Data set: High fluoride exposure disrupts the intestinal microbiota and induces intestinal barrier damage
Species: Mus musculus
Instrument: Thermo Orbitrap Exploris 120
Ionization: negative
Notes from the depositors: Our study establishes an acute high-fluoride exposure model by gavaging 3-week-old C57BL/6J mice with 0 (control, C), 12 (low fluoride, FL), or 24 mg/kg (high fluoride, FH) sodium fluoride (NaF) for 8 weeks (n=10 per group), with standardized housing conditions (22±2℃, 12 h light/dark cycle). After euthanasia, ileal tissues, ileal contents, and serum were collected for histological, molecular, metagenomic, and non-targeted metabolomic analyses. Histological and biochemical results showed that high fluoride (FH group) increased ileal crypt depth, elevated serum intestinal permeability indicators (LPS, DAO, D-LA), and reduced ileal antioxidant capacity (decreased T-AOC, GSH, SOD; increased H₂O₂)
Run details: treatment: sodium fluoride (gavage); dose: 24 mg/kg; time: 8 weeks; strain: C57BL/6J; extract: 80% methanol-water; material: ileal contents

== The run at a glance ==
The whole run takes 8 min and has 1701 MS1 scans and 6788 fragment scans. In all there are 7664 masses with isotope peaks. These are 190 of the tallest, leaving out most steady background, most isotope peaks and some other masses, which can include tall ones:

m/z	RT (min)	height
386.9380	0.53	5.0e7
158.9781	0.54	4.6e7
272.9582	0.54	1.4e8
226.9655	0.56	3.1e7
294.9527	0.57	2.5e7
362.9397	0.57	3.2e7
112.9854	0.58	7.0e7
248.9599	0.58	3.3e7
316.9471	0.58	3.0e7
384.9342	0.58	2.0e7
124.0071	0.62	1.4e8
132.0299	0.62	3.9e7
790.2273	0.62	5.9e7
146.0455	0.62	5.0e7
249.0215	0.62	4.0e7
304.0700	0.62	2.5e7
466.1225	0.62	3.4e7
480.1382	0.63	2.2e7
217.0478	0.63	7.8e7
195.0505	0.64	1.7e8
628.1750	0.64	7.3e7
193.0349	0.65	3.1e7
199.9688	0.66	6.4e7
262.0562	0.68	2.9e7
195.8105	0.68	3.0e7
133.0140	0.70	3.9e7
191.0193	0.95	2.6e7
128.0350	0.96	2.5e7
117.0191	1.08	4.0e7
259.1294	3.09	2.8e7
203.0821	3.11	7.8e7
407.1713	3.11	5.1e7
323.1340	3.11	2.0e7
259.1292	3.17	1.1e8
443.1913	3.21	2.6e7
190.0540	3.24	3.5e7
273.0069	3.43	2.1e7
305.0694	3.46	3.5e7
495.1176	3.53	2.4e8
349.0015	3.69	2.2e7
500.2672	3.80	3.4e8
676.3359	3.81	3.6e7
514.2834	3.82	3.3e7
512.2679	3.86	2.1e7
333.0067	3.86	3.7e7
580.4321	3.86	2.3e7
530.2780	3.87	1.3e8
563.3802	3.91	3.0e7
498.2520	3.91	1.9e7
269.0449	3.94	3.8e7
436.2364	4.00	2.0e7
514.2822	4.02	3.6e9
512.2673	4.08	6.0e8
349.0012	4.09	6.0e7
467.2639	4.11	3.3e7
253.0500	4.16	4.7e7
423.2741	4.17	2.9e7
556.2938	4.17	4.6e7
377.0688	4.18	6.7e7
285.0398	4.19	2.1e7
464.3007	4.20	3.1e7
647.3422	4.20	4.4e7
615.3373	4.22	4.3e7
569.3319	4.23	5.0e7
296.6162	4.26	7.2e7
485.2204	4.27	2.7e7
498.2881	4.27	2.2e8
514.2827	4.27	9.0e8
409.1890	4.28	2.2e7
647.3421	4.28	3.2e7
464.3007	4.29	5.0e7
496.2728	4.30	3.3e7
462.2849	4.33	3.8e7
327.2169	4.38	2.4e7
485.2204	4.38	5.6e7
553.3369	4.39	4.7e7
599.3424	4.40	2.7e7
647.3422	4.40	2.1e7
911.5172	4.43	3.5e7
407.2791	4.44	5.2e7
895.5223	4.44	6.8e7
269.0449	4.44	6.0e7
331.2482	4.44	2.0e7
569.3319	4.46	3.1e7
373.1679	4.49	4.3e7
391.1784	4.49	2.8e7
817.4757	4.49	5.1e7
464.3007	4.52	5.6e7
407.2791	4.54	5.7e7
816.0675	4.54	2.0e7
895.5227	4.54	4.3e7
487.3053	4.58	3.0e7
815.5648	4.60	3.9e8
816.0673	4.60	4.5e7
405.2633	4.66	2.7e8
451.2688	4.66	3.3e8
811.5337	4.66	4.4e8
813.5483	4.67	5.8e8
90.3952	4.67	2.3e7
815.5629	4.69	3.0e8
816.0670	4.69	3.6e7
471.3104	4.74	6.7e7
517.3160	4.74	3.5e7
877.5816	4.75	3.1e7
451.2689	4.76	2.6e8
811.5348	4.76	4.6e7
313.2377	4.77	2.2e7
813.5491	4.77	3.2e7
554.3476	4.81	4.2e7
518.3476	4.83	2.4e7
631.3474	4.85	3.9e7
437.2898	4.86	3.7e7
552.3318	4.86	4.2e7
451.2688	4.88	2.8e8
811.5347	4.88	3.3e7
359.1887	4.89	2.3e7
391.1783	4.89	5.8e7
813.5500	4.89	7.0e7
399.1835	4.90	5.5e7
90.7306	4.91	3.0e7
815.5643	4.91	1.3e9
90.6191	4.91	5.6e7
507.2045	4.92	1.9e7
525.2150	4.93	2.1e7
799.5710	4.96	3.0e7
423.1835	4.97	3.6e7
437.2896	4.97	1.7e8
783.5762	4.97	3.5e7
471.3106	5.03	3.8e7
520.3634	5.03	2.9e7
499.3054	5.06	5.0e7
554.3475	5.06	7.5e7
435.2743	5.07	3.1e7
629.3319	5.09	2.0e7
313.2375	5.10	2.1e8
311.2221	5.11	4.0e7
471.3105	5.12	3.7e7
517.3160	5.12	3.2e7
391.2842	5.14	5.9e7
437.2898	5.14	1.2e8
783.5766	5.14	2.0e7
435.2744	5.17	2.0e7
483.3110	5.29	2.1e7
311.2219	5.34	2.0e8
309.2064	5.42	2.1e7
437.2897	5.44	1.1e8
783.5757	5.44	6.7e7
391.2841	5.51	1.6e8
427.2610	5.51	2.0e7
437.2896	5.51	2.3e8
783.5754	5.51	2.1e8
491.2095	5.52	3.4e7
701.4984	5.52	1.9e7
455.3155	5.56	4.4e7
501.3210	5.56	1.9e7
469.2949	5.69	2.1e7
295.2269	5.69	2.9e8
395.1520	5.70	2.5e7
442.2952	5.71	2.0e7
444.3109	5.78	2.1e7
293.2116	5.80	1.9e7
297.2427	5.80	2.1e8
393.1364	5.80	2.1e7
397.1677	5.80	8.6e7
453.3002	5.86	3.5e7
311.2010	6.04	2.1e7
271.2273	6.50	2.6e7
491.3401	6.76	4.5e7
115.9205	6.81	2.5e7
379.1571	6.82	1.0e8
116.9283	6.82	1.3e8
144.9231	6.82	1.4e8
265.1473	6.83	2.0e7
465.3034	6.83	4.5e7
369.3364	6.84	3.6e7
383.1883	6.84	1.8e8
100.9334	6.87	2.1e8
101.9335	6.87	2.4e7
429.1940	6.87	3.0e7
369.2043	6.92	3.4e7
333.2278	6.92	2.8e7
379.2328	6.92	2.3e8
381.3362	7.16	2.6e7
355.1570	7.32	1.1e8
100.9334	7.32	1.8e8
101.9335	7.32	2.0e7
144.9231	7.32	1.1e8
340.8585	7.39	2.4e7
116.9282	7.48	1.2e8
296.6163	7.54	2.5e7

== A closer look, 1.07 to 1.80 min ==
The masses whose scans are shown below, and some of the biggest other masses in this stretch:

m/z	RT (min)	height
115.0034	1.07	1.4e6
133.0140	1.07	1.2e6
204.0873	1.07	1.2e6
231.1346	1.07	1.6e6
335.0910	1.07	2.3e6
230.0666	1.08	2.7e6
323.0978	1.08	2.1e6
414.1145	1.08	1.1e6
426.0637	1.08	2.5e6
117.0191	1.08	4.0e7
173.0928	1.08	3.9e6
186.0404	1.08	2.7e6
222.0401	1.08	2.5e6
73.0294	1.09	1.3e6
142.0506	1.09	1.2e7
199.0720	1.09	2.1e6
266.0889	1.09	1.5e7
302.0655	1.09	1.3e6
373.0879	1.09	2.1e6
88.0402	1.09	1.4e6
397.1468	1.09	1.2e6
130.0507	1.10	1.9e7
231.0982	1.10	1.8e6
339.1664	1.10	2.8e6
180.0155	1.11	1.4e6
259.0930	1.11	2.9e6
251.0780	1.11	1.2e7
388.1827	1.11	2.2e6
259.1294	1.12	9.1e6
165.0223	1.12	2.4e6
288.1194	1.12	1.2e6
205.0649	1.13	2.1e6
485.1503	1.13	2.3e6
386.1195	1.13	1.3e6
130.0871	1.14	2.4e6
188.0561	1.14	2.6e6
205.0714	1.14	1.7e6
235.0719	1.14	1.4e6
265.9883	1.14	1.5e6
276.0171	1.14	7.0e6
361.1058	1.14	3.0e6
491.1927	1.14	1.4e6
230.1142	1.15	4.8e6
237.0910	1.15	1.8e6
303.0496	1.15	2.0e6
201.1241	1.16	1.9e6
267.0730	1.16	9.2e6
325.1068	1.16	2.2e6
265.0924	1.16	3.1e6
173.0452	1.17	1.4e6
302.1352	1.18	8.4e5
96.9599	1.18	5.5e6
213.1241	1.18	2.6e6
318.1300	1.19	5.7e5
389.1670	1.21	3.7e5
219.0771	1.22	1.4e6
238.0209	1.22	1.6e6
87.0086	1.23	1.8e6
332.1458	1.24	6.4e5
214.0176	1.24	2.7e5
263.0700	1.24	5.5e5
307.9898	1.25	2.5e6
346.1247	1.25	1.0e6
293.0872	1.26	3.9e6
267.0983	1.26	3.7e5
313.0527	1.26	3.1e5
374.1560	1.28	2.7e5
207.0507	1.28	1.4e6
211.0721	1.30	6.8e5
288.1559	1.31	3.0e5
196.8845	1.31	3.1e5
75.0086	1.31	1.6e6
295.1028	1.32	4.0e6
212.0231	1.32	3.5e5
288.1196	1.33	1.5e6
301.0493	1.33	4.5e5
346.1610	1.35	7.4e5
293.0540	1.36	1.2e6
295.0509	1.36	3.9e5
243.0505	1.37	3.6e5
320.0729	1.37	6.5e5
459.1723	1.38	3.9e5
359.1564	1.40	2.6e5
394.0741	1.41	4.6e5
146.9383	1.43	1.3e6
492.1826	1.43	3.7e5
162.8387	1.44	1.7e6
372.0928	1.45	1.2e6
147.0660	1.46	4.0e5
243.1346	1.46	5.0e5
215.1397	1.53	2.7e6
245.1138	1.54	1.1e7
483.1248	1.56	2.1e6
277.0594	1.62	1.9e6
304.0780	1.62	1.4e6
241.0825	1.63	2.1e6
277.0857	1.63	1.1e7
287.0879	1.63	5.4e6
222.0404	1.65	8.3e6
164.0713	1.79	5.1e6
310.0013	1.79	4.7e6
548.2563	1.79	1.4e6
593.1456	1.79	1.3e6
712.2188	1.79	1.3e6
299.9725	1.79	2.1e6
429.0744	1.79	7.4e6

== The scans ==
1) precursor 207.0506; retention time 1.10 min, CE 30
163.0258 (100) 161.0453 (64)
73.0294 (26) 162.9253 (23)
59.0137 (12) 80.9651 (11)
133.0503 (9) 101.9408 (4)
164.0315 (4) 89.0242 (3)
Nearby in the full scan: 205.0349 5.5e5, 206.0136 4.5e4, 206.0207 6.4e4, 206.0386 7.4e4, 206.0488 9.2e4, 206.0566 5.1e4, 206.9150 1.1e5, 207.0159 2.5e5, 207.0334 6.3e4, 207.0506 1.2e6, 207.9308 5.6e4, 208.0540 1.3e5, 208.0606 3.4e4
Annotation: The ion is C7H11O7-.

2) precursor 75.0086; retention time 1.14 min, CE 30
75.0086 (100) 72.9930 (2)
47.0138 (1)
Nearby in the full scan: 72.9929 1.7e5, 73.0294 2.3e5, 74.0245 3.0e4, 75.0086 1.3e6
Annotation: Best ion formula, uncertain: C2H3O3-. May be an in-source fragment.

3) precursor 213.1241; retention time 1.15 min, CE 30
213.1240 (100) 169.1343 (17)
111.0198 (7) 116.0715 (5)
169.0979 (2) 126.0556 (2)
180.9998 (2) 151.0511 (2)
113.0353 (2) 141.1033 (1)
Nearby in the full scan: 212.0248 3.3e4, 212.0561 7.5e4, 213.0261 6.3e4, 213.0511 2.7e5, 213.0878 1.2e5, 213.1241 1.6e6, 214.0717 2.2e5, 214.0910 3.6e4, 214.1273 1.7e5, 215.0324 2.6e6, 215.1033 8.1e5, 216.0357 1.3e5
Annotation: The ion is C10H17N2O3-. (p = 1.00). Likely class: Carboxylic acids and derivatives.
Peak formulas, by exact mass: 213.1240 precursor; 169.1343 C9H17N2O- (loss of CO2); 169.0979 C8H13N2O2- (loss of C2H4O); 151.0511 C7H7N2O2-; 141.1033 C7H13N2O- (loss of C3H4O2); 126.0556 C6H8NO2- (loss of C4H9NO); 116.0715 C5H10NO2- (loss of C5H7NO); 113.0353 C4H5N2O2-; 111.0198 C4H3N2O2-

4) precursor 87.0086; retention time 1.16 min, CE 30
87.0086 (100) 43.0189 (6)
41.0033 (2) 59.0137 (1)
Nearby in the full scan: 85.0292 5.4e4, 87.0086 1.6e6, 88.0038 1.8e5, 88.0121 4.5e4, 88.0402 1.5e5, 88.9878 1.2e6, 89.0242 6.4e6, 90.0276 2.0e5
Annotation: The ion is C3H3O3-. (p = 1.00).
Peak formulas, by exact mass: 87.0086 precursor; 59.0137 C2H3O2- (loss of CO); 43.0189 C2H3O- (loss of CO2); 41.0033 C2HO- (loss of CH2O2)

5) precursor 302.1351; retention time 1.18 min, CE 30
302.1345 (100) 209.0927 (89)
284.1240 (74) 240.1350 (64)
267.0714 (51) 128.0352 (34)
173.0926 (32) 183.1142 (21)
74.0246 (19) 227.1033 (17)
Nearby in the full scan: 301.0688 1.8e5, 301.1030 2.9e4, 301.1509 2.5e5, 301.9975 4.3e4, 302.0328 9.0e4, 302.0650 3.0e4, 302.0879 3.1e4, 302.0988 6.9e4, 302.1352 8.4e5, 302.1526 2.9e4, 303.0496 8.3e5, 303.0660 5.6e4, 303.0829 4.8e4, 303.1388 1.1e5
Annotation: The ion is C12H20N3O6-. (p = 1.00).
Peak formulas, by exact mass: 302.1345 precursor; 284.1240 C12H18N3O5- (loss of H2O); 240.1350 C11H18N3O3- (loss of CH2O3); 227.1033 C10H15N2O4- (loss of C2H5NO2); 209.0927 C10H13N2O3- (loss of C2H7NO3); 183.1142 C9H15N2O2-; 173.0926 C7H13N2O3-; 128.0352 C5H6NO3-; 74.0246 C2H4NO2-

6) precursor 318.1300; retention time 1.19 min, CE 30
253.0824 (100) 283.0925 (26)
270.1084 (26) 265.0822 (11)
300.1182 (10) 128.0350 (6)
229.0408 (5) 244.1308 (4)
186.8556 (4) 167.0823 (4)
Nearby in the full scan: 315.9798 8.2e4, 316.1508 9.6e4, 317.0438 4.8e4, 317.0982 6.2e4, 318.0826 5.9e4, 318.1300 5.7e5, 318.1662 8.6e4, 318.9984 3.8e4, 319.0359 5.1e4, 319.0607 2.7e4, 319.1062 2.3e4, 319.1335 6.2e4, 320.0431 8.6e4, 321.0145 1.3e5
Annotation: C12H20N3O7-; most likely C12H21N3O7 as [M-H]-. No structure assigned. (p = 0.99). Likely class: Polypeptides.
Chance of each structure for C12H21N3O7 [M-H]-: Asp-Ser-Val, CC(C)C(NC(=O)C(CO)NC(=O)C(N)CC(=O)O)C(=O)O (0.35); not listed (0.65)
Peak formulas, by exact mass: 283.0925 C12H15N2O6- (loss of H2O + NH3); 270.1084 C11H16N3O5- (loss of CH4O2); 265.0822 C12H13N2O5- (loss of 2 H2O + NH3); 253.0824 C11H13N2O5-; 167.0823 C8H11N2O2-; 128.0350 C5H6NO3-

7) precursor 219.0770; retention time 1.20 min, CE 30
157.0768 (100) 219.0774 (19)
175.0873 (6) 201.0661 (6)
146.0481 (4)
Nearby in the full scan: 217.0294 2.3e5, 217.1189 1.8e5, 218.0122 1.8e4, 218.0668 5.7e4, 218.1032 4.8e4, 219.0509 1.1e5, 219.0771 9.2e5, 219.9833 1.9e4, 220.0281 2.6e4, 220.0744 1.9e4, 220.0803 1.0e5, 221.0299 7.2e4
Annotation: C11H11N2O3-; most likely C11H12N2O3 as [M-H]-. No structure assigned. (p = 0.99).
Chance of each structure for C11H12N2O3 [M-H]-: O=C(O)C1CC2(O)c3ccccc3NC2N1 (0.30); Oxindolylalanine, NC(CC1C(=O)Nc2ccccc21)C(=O)O (0.20); O=C(O)C1CC2c3ccccc3NOC2N1 (0.06); not listed (0.44)
Peak formulas, by exact mass: 219.0774 precursor; 201.0661 C11H9N2O2- (loss of H2O); 175.0873 C10H11N2O- (loss of CO2); 157.0768 C10H9N2- (loss of CH2O3)

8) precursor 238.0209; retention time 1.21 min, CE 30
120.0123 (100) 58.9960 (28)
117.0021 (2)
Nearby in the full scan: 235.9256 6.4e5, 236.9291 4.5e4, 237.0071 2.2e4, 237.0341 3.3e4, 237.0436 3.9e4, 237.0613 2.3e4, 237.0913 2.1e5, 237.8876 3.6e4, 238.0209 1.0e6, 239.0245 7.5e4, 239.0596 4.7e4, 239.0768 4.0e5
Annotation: C7H12NO4S2-; most likely C7H13NO4S2 as [M-H]-. No structure assigned. (p = 0.98).
Chance of each structure for C7H13NO4S2 [M-H]-: CSC(CC(=O)O)SCC(N)C(=O)O (in silico) (0.13); NC(CSCSCCC(=O)O)C(=O)O (in silico) (0.06); COC(=O)CCSSCC(N)C(=O)O (in silico) (0.03); not listed (0.78)
Peak formulas, by exact mass: 120.0123 C3H6NO2S-; 58.9960 C2H3S-

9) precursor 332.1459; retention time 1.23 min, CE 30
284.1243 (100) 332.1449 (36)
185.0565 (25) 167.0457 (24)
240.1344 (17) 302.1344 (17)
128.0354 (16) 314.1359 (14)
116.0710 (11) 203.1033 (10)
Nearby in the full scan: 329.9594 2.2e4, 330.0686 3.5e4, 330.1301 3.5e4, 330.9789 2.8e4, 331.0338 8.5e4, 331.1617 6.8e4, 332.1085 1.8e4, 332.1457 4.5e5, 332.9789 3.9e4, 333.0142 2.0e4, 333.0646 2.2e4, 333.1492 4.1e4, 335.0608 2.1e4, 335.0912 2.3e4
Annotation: C13H22N3O7-; most likely C13H23N3O7 as [M-H]-. No structure assigned. (p = 0.98).
Chance of each structure for C13H23N3O7 [M-H]-: Glu-Ser-Val, CC(C)C(NC(=O)C(CO)NC(=O)C(N)CCC(=O)O)C(=O)O (0.13); not listed (0.87)
Peak formulas, by exact mass: 332.1449 precursor; 314.1359 C13H20N3O6- (loss of H2O); 302.1344 C12H20N3O6- (loss of CH2O); 284.1243 C12H18N3O5- (loss of CH4O2); 240.1344 C11H18N3O3- (loss of C2H4O4); 203.1033 C8H15N2O4-; 185.0565 C7H9N2O4-; 167.0457 C7H7N2O3-; 128.0354 C5H6NO3-; 116.0710 C5H10NO2-

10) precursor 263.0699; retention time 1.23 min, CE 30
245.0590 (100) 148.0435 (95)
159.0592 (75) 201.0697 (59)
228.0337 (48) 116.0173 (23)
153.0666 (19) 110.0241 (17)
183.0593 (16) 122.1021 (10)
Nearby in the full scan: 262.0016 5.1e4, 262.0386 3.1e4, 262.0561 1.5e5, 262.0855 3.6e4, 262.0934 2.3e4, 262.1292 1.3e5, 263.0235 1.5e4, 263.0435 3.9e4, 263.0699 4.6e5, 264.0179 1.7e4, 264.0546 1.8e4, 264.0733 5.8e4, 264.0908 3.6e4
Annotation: C9H15N2O5S-; most likely C9H16N2O5S as [M-H]-. No structure assigned. (p = 0.99). Likely class: Carboxylic acids and derivatives.
Chance of each structure for C9H16N2O5S [M-H]-: Asp-Met, CSCCC(NC(=O)C(N)CC(=O)O)C(=O)O (0.48); not listed (0.52)
Peak formulas, by exact mass: 245.0590 C9H13N2O4S- (loss of H2O); 228.0337 C9H10NO4S- (loss of H2O + NH3); 201.0697 C8H13N2O2S- (loss of CH2O3); 183.0593 C8H11N2OS- (loss of CH4O4); 159.0592 C6H11N2OS-; 153.0666 C7H9N2O2-; 148.0435 C5H10NO2S-; 116.0173 C4H6NOS-; 110.0241 C5H4NO2-

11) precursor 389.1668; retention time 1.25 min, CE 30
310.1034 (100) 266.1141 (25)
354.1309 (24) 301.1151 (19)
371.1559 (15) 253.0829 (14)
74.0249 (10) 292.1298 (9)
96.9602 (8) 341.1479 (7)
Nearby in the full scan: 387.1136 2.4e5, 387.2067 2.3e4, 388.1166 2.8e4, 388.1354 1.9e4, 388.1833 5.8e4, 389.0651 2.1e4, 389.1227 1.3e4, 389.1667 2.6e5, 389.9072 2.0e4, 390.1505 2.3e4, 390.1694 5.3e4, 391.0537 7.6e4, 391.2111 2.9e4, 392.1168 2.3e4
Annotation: C15H25N4O8-; most likely C15H26N4O8 as [M-H]-. No structure assigned. (p = 0.98). Likely class: Polypeptides.
Peak formulas, by exact mass: 371.1559 C15H23N4O7- (loss of H2O); 354.1309 C15H20N3O7- (loss of H2O + NH3); 310.1034 C13H16N3O6-; 301.1151 C11H17N4O6- (loss of C4H8O2); 292.1298 C14H18N3O4-; 266.1141 C12H16N3O4-; 253.0829 C11H13N2O5-; 74.0249 C2H4NO2-

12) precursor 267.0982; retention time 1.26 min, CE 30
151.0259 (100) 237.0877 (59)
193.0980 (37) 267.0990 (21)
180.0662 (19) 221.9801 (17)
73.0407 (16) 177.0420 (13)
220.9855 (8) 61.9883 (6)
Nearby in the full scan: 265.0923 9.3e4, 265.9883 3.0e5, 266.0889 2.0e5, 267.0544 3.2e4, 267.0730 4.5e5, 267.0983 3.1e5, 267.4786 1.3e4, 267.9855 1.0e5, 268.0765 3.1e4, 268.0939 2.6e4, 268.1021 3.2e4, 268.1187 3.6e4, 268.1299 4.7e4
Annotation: The ion is C12H15N2O5-. May be an in-source fragment. (p = 1.00) The spectrum may be mixed.
Peak formulas, by exact mass: 267.0990 precursor; 237.0877 C11H13N2O4- (loss of CH2O); 193.0980 C10H13N2O2- (loss of C2H2O3); 180.0662 C9H10NO3- (loss of C3H5NO2); 177.0420 C9H7NO3-•; 73.0407 C2H5N2O-

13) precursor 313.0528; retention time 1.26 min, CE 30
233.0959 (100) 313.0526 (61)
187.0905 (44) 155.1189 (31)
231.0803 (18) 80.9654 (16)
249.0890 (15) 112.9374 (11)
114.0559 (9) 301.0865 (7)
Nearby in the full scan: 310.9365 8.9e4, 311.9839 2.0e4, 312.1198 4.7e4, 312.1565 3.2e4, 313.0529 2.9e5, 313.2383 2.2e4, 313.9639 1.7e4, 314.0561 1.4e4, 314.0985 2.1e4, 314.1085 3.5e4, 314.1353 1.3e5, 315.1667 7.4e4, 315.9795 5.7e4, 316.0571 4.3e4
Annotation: C9H17N2O6S2-; most likely C9H18N2O6S2 as [M-H]-. No structure assigned. (p = 0.99). Likely class: Carboxylic acids and derivatives.
Peak formulas, by exact mass: 313.0526 precursor; 233.0959 C9H17N2O3S- (loss of SO3); 231.0803 C9H15N2O3S- (loss of H2O3S); 187.0905 C8H15N2OS-; 155.1189 C8H15N2O-; 114.0559 C5H8NO2-; 112.9374 HO3S2-; 80.9654 HO3S-

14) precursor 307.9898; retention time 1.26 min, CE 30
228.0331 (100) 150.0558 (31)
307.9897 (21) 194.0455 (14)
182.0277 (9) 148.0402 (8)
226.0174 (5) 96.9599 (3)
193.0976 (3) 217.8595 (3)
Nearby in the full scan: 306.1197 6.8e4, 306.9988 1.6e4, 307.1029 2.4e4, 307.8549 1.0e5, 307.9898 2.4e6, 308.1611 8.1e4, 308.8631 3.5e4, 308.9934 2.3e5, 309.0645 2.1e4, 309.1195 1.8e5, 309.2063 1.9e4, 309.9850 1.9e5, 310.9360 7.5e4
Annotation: C9H10NO7S2-; most likely C9H11NO7S2 as [M-H]-. No structure assigned. (p = 0.99).
Peak formulas, by exact mass: 307.9897 precursor; 228.0331 C9H10NO4S- (loss of SO3); 226.0174 C9H8NO4S- (loss of H2O3S); 194.0455 C9H8NO4-; 182.0277 C8H8NO2S-; 150.0558 C8H8NO2-; 148.0402 C8H6NO2-

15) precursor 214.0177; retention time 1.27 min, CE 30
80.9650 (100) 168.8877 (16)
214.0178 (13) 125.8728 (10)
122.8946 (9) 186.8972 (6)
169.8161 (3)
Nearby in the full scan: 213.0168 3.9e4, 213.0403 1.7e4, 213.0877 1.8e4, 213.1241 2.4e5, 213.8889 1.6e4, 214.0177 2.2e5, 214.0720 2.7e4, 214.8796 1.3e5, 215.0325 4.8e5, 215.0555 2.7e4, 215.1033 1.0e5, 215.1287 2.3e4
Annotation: C8H8NO4S-; most likely C8H9NO4S as [M-H]-. No structure assigned. (p = 0.94).
Chance of each structure for C8H9NO4S [M-H]-: benzamidomethanesulfonic acid, O=C(NCS(=O)(=O)O)c1ccccc1 (0.10); not listed (0.90)
Peak formulas, by exact mass: 214.0178 precursor; 80.9650 HO3S-

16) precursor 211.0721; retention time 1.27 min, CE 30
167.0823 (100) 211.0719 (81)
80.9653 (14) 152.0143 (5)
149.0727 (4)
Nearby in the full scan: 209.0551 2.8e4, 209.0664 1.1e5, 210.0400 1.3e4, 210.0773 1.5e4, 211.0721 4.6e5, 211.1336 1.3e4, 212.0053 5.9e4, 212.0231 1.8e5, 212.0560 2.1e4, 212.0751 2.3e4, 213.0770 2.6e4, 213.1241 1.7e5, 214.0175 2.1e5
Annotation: C9H11N2O4-; most likely C9H12N2O4 as [M-H]-. No structure assigned. (p = 0.99).
Peak formulas, by exact mass: 211.0719 precursor; 167.0823 C8H11N2O2- (loss of CO2)

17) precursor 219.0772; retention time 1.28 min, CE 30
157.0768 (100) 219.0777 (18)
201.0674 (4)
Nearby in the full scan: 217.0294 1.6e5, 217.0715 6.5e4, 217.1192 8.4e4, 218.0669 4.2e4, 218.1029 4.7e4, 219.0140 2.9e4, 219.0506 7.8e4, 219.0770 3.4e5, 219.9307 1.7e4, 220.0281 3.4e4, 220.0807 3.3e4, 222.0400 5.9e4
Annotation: C11H11N2O3-; most likely C11H12N2O3 as [M-H]-. No structure assigned. (p = 0.99).
Chance of each structure for C11H12N2O3 [M-H]-: O=C(O)C1CC2(O)c3ccccc3NC2N1 (0.30); Oxindolylalanine, NC(CC1C(=O)Nc2ccccc21)C(=O)O (0.20); O=C(O)C1CC2c3ccccc3NOC2N1 (0.06); not listed (0.44)
Peak formulas, by exact mass: 219.0777 precursor; 201.0674 C11H9N2O2- (loss of H2O); 157.0768 C10H9N2- (loss of CH2O3)

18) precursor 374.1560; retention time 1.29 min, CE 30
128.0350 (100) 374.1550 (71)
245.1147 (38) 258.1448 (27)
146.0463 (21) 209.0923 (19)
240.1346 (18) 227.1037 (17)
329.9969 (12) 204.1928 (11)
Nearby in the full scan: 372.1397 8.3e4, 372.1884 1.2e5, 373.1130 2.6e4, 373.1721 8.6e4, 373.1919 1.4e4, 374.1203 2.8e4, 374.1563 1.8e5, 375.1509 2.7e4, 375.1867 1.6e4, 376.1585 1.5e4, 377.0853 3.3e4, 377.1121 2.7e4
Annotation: Best ion formula, uncertain: C15H24N3O8-. (p = 0.79).
Peak formulas, by exact mass: 374.1550 precursor; 258.1448 C11H20N3O4-; 245.1147 C10H17N2O5-; 240.1346 C11H18N3O3-; 227.1037 C10H15N2O4-; 209.0923 C10H13N2O3-; 146.0463 C5H8NO4-; 128.0350 C5H6NO3-

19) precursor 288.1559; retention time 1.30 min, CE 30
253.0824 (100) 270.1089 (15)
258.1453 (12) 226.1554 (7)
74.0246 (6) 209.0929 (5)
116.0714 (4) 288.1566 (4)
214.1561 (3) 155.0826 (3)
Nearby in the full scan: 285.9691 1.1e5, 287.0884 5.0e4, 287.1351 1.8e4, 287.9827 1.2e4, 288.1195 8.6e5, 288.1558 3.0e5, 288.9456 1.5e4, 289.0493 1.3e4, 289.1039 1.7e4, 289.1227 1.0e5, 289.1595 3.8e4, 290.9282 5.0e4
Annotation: Best ion formula, uncertain: C12H22N3O5-. The call may need more than this one scan. Much of the strong signal is not assigned to this ion. The spectrum may be mixed.

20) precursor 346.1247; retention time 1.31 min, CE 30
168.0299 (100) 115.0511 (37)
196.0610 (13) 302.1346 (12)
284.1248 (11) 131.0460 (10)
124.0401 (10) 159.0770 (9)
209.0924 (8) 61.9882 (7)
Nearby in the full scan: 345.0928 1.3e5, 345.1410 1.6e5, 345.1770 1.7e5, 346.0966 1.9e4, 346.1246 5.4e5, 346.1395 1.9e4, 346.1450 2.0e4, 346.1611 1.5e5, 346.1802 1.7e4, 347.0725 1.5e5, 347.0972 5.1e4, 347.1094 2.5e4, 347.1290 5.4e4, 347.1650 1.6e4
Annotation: C13H20N3O8-; most likely C13H21N3O8 as [M-H]-. No structure assigned. (p = 0.94).
Chance of each structure for C13H21N3O8 [M-H]-: CC(=O)NC(C(=O)NC(CC(=O)O)C(=O)NC(C)C(=O)O)C(C)O (in silico) (0.20); not listed (0.80)
Peak formulas, by exact mass: 302.1346 C12H20N3O6- (loss of CO2); 284.1248 C12H18N3O5- (loss of CH2O3); 209.0924 C10H13N2O3-; 196.0610 C9H10NO4-; 168.0299 C7H6NO4-; 159.0770 C6H11N2O3-; 131.0460 C4H7N2O3-; 124.0401 C6H6NO2-; 115.0511 C4H7N2O2-

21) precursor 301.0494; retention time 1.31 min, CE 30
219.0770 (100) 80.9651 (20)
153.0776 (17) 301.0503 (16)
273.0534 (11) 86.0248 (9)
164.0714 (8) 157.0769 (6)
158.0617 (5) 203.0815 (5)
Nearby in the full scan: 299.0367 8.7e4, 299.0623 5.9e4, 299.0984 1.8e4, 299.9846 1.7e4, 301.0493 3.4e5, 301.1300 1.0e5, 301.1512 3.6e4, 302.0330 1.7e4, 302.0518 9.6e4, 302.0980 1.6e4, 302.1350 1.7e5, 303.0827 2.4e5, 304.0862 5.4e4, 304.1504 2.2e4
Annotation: Best ion formula, uncertain: C11H13N2O6S-. (p = 0.57).
Peak formulas, by exact mass: 301.0503 precursor; 219.0770 C11H11N2O3- (loss of H2O3S); 203.0815 C11H11N2O2- (loss of H2O4S); 164.0714 C9H10NO2-; 158.0617 C10H8NO-; 157.0769 C10H9N2-; 86.0248 C3H4NO2-; 80.9651 HO3S-

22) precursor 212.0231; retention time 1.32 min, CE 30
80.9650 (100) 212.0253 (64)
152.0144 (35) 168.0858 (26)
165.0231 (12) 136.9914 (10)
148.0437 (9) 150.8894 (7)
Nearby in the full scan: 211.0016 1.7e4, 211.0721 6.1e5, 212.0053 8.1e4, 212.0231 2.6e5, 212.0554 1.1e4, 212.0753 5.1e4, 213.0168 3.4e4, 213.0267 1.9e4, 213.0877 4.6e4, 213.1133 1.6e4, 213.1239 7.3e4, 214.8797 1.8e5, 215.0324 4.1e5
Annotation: Tentative formulas, best first: C5H10NO6S- 0.64. Top candidate: [M-H]- of C5H11NO6S. Assuming C5H10NO6S-: assigned product ions: 136.9914 C3H5O4S-, 80.9650 HO3S-.

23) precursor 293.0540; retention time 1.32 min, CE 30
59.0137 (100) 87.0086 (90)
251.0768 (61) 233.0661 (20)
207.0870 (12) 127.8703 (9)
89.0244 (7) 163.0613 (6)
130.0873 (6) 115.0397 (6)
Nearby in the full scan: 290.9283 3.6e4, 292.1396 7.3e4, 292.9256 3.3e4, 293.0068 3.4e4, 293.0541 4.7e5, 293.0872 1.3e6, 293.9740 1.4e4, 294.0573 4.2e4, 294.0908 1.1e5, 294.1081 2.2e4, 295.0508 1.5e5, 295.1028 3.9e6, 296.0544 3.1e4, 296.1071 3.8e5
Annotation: [M+Cl]- of C10H14N2O6; best candidate, uncertain: 5-Methyluridine, Cc1cn(C2OC(CO)C(O)C2O)c(=O)[nH]c1=O. A better scan would help confirm this. (p = 0.67) The spectrum may be mixed.
Chance of each structure for C10H14N2O6 [M+Cl]-: 5-Methyluridine, Cc1cn(C2OC(CO)C(O)C2O)c(=O)[nH]c1=O (0.67); Cc1cn(C2OCC(O)(CO)C2O)c(=O)[nH]c1=O (0.07); not listed (0.26)
Peak formulas, by exact mass: 163.0613 C6H11O5-; 130.0873 C6H12NO2-; 115.0397 C5H7O3-; 89.0244 C3H5O3-; 87.0086 C3H3O3-; 59.0137 C2H3O2-

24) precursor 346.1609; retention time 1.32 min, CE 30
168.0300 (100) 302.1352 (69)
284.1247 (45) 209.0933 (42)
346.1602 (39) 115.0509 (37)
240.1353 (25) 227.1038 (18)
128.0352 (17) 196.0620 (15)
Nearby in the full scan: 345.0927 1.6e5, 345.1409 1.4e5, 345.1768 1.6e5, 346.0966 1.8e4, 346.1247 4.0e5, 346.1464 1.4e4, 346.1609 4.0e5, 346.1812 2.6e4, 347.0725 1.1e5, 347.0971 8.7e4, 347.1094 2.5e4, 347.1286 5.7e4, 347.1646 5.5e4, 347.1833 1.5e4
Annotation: C14H24N3O7-; most likely C14H25N3O7 as [M-H]-. No structure assigned. (p = 0.97).
Chance of each structure for C14H25N3O7 [M-H]-: Glu-Val-Thr, CC(C)C(NC(=O)C(N)CCC(=O)O)C(=O)NC(C(=O)O)C(C)O (0.21); not listed (0.79)
Peak formulas, by exact mass: 346.1602 precursor; 302.1352 C12H20N3O6- (loss of C2H4O); 284.1247 C12H18N3O5- (loss of C2H6O2); 240.1353 C11H18N3O3-; 227.1038 C10H15N2O4-; 209.0933 C10H13N2O3-; 196.0620 C9H10NO4-; 168.0300 C7H6NO4-; 128.0352 C5H6NO3-; 115.0509 C4H7N2O2-

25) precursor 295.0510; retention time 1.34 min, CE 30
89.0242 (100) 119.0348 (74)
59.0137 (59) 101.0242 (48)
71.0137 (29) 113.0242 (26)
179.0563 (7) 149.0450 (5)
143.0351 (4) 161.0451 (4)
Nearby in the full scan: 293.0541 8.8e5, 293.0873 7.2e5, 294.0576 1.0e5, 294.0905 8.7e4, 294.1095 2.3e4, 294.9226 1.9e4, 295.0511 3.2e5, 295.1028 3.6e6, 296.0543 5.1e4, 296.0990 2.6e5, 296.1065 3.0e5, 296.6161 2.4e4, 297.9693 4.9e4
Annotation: [M+Cl]- of C10H14N2O6; best candidate, uncertain: 5-Methyluridine, Cc1cn(C2OC(CO)C(O)C2O)c(=O)[nH]c1=O. What was isolated is the M+2 isotope of that ion. (p = 0.60) The spectrum may be mixed.

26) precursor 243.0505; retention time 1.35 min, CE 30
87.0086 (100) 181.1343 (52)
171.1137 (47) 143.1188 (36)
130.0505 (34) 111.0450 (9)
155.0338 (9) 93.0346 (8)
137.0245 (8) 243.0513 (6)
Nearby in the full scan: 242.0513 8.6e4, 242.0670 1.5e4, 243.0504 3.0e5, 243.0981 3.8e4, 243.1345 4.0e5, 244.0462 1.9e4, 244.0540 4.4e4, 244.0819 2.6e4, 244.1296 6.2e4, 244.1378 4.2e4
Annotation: C10H11O7-; most likely C10H12O7 as [M-H]-. No structure assigned. The spectrum may be mixed.

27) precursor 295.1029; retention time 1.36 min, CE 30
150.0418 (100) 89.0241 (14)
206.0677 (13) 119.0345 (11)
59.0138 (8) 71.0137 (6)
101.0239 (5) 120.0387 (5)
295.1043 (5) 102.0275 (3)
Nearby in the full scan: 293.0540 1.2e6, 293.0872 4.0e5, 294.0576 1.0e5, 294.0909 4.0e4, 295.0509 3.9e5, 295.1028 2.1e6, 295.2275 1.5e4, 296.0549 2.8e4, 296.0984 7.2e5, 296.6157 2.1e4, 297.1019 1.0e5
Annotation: The ion is C11H19O9-. A better scan would help confirm this. Much of the strong signal is not assigned to this ion.

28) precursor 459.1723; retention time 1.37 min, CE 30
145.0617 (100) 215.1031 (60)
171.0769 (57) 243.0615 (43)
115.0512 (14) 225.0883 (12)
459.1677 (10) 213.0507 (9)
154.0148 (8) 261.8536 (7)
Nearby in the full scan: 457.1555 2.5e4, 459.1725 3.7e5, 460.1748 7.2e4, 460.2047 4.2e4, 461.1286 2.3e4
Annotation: The ion is C18H27N4O10-. (p = 0.99). Likely class: Polypeptides.
Peak formulas, by exact mass: 459.1677 precursor; 243.0615 C9H11N2O6-; 225.0883 C10H13N2O4-; 215.1031 C9H15N2O4-; 213.0507 C8H9N2O5-; 171.0769 C7H11N2O3-; 154.0148 C6H4NO4-; 145.0617 C5H9N2O3-; 115.0512 C4H7N2O2-

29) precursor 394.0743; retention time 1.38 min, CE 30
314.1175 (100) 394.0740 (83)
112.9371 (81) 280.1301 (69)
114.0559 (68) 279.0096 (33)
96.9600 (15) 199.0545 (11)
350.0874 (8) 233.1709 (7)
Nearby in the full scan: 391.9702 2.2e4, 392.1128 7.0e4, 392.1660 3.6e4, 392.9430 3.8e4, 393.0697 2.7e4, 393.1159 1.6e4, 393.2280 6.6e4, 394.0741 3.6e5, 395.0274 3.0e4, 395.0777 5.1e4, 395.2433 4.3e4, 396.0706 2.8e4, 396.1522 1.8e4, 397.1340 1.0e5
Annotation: The ion is C13H20N3O7S2-. (p = 1.00).
Peak formulas, by exact mass: 394.0740 precursor; 314.1175 C13H20N3O4S- (loss of SO3); 280.1301 C13H18N3O4-; 199.0545 C8H11N2O2S-; 114.0559 C5H8NO2-; 112.9371 HO3S2-; 96.9600 HO4S-

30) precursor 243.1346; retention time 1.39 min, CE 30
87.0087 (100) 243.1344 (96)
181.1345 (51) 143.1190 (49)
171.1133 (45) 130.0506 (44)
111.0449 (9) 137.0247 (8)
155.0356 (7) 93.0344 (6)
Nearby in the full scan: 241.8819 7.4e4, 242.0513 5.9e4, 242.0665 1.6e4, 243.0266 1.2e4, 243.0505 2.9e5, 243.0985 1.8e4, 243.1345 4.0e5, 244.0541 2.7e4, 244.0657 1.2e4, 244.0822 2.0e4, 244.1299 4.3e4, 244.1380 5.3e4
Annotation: C11H19N2O4-; most likely C11H20N2O4 as [M-H]-. No structure assigned. (p = 0.97). Likely class: Carboxylic acids and derivatives.
Chance of each structure for C11H20N2O4 [M-H]-: CC(C)CC(N)C(=O)N1CC(O)CC1C(=O)O (0.30); isoleucyl-hydroxyproline, CCC(C)C(N)C(=O)N1CC(O)CC1C(=O)O (0.24); not listed (0.46)
Peak formulas, by exact mass: 243.1344 precursor; 181.1345 C10H17N2O- (loss of CH2O3); 171.1133 C8H15N2O2- (loss of C3H4O2); 155.0356 C7H7O4- (loss of C4H12N2); 143.1190 C7H15N2O-; 130.0506 C5H8NO3-; 111.0449 C6H7O2-; 93.0344 C6H5O-; 87.0087 C3H3O3-

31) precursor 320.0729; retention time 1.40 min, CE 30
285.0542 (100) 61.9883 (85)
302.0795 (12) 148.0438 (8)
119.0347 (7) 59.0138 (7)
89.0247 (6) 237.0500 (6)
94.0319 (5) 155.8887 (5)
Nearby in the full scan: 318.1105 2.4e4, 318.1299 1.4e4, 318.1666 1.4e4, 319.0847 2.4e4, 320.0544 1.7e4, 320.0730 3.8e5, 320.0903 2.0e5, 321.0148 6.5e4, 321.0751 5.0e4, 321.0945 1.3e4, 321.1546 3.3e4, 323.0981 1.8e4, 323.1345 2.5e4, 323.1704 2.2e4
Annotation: Comes out with scan 23, and the two masses fit one molecule, C10H14N2O6, as [M+Cl]- there and [M+NO3]- here. Without that clue: By mass alone: 119.0347 C4H7O4-, 89.0247 C3H5O3-, 59.0138 C2H3O2-.

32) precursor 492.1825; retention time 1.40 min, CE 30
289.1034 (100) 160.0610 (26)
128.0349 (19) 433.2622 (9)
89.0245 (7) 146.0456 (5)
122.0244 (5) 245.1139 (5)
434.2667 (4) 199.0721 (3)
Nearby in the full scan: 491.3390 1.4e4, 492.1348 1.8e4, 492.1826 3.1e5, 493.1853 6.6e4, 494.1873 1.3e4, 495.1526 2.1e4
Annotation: C19H30N3O12-; most likely C19H31N3O12 as [M-H]-. No structure assigned. (p = 0.98).
Chance of each structure for C19H31N3O12 [M-H]-: CC(=O)NC1C(O)OC(CO)C(O)C1OC(C)C(=O)NC(C)C(=O)NC(CCC(=O)O)C(=O)O (0.13); CC(=O)N(C(C)C(=O)NC(CCC(=O)O)C(=O)O)C1OC(CO)C(O)C(OC(C)C(=O)O)C1N (0.05); not listed (0.82)
Peak formulas, by exact mass: 289.1034 C11H17N2O7-; 245.1139 C10H17N2O5-; 160.0610 C6H10NO4-; 146.0456 C5H8NO4-; 128.0349 C5H6NO3-; 122.0244 C6H4NO2-; 89.0245 C3H5O3-

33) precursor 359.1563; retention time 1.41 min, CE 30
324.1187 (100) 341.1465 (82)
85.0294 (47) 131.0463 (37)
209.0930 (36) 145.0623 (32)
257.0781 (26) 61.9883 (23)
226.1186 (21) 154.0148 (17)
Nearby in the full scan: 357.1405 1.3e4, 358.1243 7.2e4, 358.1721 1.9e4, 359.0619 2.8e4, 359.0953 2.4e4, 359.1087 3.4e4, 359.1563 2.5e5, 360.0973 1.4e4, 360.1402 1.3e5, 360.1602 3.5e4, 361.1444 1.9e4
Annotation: The ion is C14H23N4O7-. (p = 1.00).
Peak formulas, by exact mass: 341.1465 C14H21N4O6- (loss of H2O); 324.1187 C14H18N3O6- (loss of H2O + NH3); 257.0781 C10H13N2O6-; 226.1186 C10H16N3O3-; 209.0930 C10H13N2O3-; 154.0148 C6H4NO4-; 145.0623 C5H9N2O3-; 131.0463 C4H7N2O3-; 85.0294 C4H5O2-

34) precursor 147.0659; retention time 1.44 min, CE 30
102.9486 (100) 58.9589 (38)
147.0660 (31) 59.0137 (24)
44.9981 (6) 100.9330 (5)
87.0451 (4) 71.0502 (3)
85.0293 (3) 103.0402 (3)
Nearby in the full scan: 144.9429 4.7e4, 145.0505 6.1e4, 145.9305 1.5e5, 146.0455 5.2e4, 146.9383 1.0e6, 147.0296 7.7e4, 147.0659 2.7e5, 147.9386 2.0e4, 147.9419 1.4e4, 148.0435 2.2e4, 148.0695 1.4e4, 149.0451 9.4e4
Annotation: C6H11O4-; most likely C6H12O4 as [M-H]-. No structure assigned. Much of the strong signal is not assigned to this ion. The spectrum may be mixed.

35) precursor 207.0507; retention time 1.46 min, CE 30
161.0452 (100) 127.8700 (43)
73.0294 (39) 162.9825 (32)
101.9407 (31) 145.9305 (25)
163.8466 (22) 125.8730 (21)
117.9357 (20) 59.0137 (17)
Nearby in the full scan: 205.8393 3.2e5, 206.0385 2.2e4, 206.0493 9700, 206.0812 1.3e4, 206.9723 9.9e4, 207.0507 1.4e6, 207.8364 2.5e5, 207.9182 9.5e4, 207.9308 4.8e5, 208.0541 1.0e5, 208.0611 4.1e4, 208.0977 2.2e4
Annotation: The ion is C7H11O7-. Much of the strong signal is not assigned to this ion.

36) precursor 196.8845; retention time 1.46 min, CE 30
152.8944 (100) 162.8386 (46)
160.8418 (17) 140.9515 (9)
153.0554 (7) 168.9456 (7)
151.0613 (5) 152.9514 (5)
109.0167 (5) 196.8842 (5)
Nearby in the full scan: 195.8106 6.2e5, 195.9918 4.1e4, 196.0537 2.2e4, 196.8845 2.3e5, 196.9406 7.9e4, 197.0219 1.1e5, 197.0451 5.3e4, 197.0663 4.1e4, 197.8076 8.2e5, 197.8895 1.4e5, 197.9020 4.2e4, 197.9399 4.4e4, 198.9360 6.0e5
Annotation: Reads as inorganic or metal-containing ion. (p = 0.80) The spectrum may be mixed.

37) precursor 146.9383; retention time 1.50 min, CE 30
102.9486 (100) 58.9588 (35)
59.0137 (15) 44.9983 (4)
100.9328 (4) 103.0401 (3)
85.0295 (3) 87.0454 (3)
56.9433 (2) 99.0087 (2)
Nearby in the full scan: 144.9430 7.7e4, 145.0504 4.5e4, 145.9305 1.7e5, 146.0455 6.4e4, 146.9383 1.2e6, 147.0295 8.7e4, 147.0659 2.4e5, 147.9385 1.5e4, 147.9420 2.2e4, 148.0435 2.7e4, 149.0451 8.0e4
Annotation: Likely iron adduct ion: FeC2H3O4-. (p = 0.97)

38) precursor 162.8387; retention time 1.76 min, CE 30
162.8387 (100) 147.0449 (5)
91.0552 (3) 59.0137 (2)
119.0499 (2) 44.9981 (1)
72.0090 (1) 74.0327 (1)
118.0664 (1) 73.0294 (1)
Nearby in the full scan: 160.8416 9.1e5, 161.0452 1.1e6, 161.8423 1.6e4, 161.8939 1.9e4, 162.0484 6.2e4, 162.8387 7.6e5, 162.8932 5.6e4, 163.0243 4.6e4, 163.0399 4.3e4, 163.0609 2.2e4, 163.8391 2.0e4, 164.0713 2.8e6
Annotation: Unknown.

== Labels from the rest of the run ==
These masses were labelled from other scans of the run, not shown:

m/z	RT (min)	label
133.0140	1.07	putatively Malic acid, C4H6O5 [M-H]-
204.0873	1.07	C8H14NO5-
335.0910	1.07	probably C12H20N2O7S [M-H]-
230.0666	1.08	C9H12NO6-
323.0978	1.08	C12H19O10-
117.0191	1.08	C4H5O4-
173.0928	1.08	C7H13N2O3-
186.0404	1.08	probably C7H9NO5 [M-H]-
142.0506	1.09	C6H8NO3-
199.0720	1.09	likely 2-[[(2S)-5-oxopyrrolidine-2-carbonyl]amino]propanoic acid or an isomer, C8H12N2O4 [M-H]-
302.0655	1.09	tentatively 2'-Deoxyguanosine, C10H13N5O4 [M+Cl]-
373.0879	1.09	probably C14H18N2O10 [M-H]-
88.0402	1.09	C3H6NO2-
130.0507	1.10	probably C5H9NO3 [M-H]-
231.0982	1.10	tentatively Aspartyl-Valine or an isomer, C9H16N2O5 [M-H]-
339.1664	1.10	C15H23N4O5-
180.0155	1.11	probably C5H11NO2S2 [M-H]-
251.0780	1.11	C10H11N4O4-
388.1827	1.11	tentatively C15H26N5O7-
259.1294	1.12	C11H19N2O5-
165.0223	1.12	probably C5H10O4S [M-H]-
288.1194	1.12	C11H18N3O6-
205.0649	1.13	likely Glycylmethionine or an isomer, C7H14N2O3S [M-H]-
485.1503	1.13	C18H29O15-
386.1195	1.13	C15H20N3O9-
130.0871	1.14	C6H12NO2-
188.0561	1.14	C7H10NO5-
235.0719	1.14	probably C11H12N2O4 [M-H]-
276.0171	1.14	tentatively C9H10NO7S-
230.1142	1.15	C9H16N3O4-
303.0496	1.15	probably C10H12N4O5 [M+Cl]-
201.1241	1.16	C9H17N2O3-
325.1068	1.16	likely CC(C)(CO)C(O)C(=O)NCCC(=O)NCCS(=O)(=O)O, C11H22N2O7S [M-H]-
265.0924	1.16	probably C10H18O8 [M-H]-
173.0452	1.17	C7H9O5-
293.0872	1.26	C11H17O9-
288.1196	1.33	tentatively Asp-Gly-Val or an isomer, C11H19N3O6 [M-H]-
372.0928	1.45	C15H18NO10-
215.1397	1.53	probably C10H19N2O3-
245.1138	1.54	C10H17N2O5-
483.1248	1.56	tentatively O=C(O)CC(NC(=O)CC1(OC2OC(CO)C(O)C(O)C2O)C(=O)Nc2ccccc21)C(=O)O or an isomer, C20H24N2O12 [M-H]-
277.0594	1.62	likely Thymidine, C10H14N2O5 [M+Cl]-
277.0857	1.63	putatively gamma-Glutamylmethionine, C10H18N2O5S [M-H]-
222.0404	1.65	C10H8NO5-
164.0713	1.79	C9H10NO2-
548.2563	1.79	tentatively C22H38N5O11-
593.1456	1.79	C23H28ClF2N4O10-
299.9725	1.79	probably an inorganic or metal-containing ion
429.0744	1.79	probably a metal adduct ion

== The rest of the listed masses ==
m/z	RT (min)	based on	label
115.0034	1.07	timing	probably [M-H-H2O]- of the molecule that gives 133.0140 (putatively Malic acid)
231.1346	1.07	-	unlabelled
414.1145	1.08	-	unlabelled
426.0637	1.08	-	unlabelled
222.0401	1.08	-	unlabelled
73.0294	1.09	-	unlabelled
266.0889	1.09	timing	probably [M-H]- of the molecule that gives 302.0655 (tentatively 2'-Deoxyguanosine)
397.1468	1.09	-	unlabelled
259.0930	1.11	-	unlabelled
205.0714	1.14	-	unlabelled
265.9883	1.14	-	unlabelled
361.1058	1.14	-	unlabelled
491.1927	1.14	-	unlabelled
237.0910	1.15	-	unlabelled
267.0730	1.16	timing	probably [M-H]- of the molecule that gives 303.0496 (C10H12N4O5)
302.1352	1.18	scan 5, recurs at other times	C12H20N3O6- (perhaps background, or a peak's tail)
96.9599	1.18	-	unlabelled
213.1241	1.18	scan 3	C10H17N2O3-
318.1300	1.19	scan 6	probably C12H21N3O7 [M-H]-
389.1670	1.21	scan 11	probably C15H26N4O8 [M-H]-
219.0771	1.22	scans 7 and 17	probably C11H12N2O3 [M-H]-
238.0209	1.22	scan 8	probably C7H13NO4S2 [M-H]-
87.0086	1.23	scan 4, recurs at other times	C3H3O3- (perhaps background, or a peak's tail)
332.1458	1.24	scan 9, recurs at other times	probably C13H23N3O7 [M-H]- (perhaps background, or a peak's tail)
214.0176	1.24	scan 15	probably C8H9NO4S [M-H]-
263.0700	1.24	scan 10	probably C9H16N2O5S [M-H]-
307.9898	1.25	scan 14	probably C9H11NO7S2 [M-H]-
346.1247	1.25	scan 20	probably C13H21N3O8 [M-H]-
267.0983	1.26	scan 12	C12H15N2O5- (the spectrum may be mixed)
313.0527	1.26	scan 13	probably C9H18N2O6S2 [M-H]-
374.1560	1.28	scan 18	tentatively C15H24N3O8-
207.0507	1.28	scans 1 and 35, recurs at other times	probably C7H11O7- (perhaps background, or a peak's tail)
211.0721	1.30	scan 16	probably C9H12N2O4 [M-H]-
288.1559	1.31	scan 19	tentatively C12H22N3O5- (the spectrum may be mixed)
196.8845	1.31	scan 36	probably an inorganic or metal-containing ion
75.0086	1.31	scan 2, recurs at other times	tentatively C2H3O3- (perhaps background, or a peak's tail)
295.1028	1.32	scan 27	probably C11H19O9- (the spectrum may be mixed)
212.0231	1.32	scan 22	unlabelled
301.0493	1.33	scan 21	tentatively C11H13N2O6S-
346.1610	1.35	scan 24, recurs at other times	probably C14H25N3O7 [M-H]- (perhaps background, or a peak's tail)
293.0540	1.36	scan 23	tentatively 5-Methyluridine, C10H14N2O6 [M+Cl]- (the spectrum may be mixed)
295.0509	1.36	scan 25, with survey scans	probably an isotope peak of 293.0540
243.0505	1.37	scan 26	probably C10H12O7 [M-H]- (the spectrum may be mixed)
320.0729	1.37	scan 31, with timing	probably [M+NO3]- of the molecule that gives 293.0540 (tentatively 5-Methyluridine)
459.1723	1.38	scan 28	C18H27N4O10-
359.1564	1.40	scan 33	C14H23N4O7-
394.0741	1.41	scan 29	C13H20N3O7S2-
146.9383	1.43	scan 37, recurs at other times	probably an iron adduct ion (perhaps background, or a peak's tail)
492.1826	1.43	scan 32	probably C19H31N3O12 [M-H]-
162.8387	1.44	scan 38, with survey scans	probably an isotope peak of 160.8417
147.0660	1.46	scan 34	probably C6H12O4 [M-H]- (the spectrum may be mixed)
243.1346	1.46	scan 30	probably C11H20N2O4 [M-H]-
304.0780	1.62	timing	probably [M+NO3]- of the molecule that gives 277.0594 (likely Thymidine)
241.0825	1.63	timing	probably [M-H]- of the molecule that gives 277.0594 (likely Thymidine)
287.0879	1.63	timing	probably [M+HCOO]- of the molecule that gives 277.0594 (likely Thymidine)
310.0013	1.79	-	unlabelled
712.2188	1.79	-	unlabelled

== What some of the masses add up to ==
- At 1.07 min, 2 masses probably come from one molecule, putatively Malic acid (C4H6O5): 133.0140 [M-H]- and 115.0034 [M-H-H2O]-.
- At 1.09 min, 2 masses probably come from one molecule, tentatively 2'-Deoxyguanosine (C10H13N5O4): 302.0655 [M+Cl]- and 266.0889 [M-H]-.
- At 1.15 min, 2 masses probably come from one molecule, C10H12N4O5: 303.0496 [M+Cl]- and 267.0730 [M-H]-.
- At 1.36 min, 2 masses probably come from one molecule, tentatively 5-Methyluridine (C10H14N2O6): 293.0540 [M+Cl]- and 320.0729 [M+NO3]-.
- At 1.62 min, 4 masses probably come from one molecule, likely Thymidine (C10H14N2O5): 277.0594 [M+Cl]-, 241.0825 [M-H]-, 287.0879 [M+HCOO]- and 304.0780 [M+NO3]-.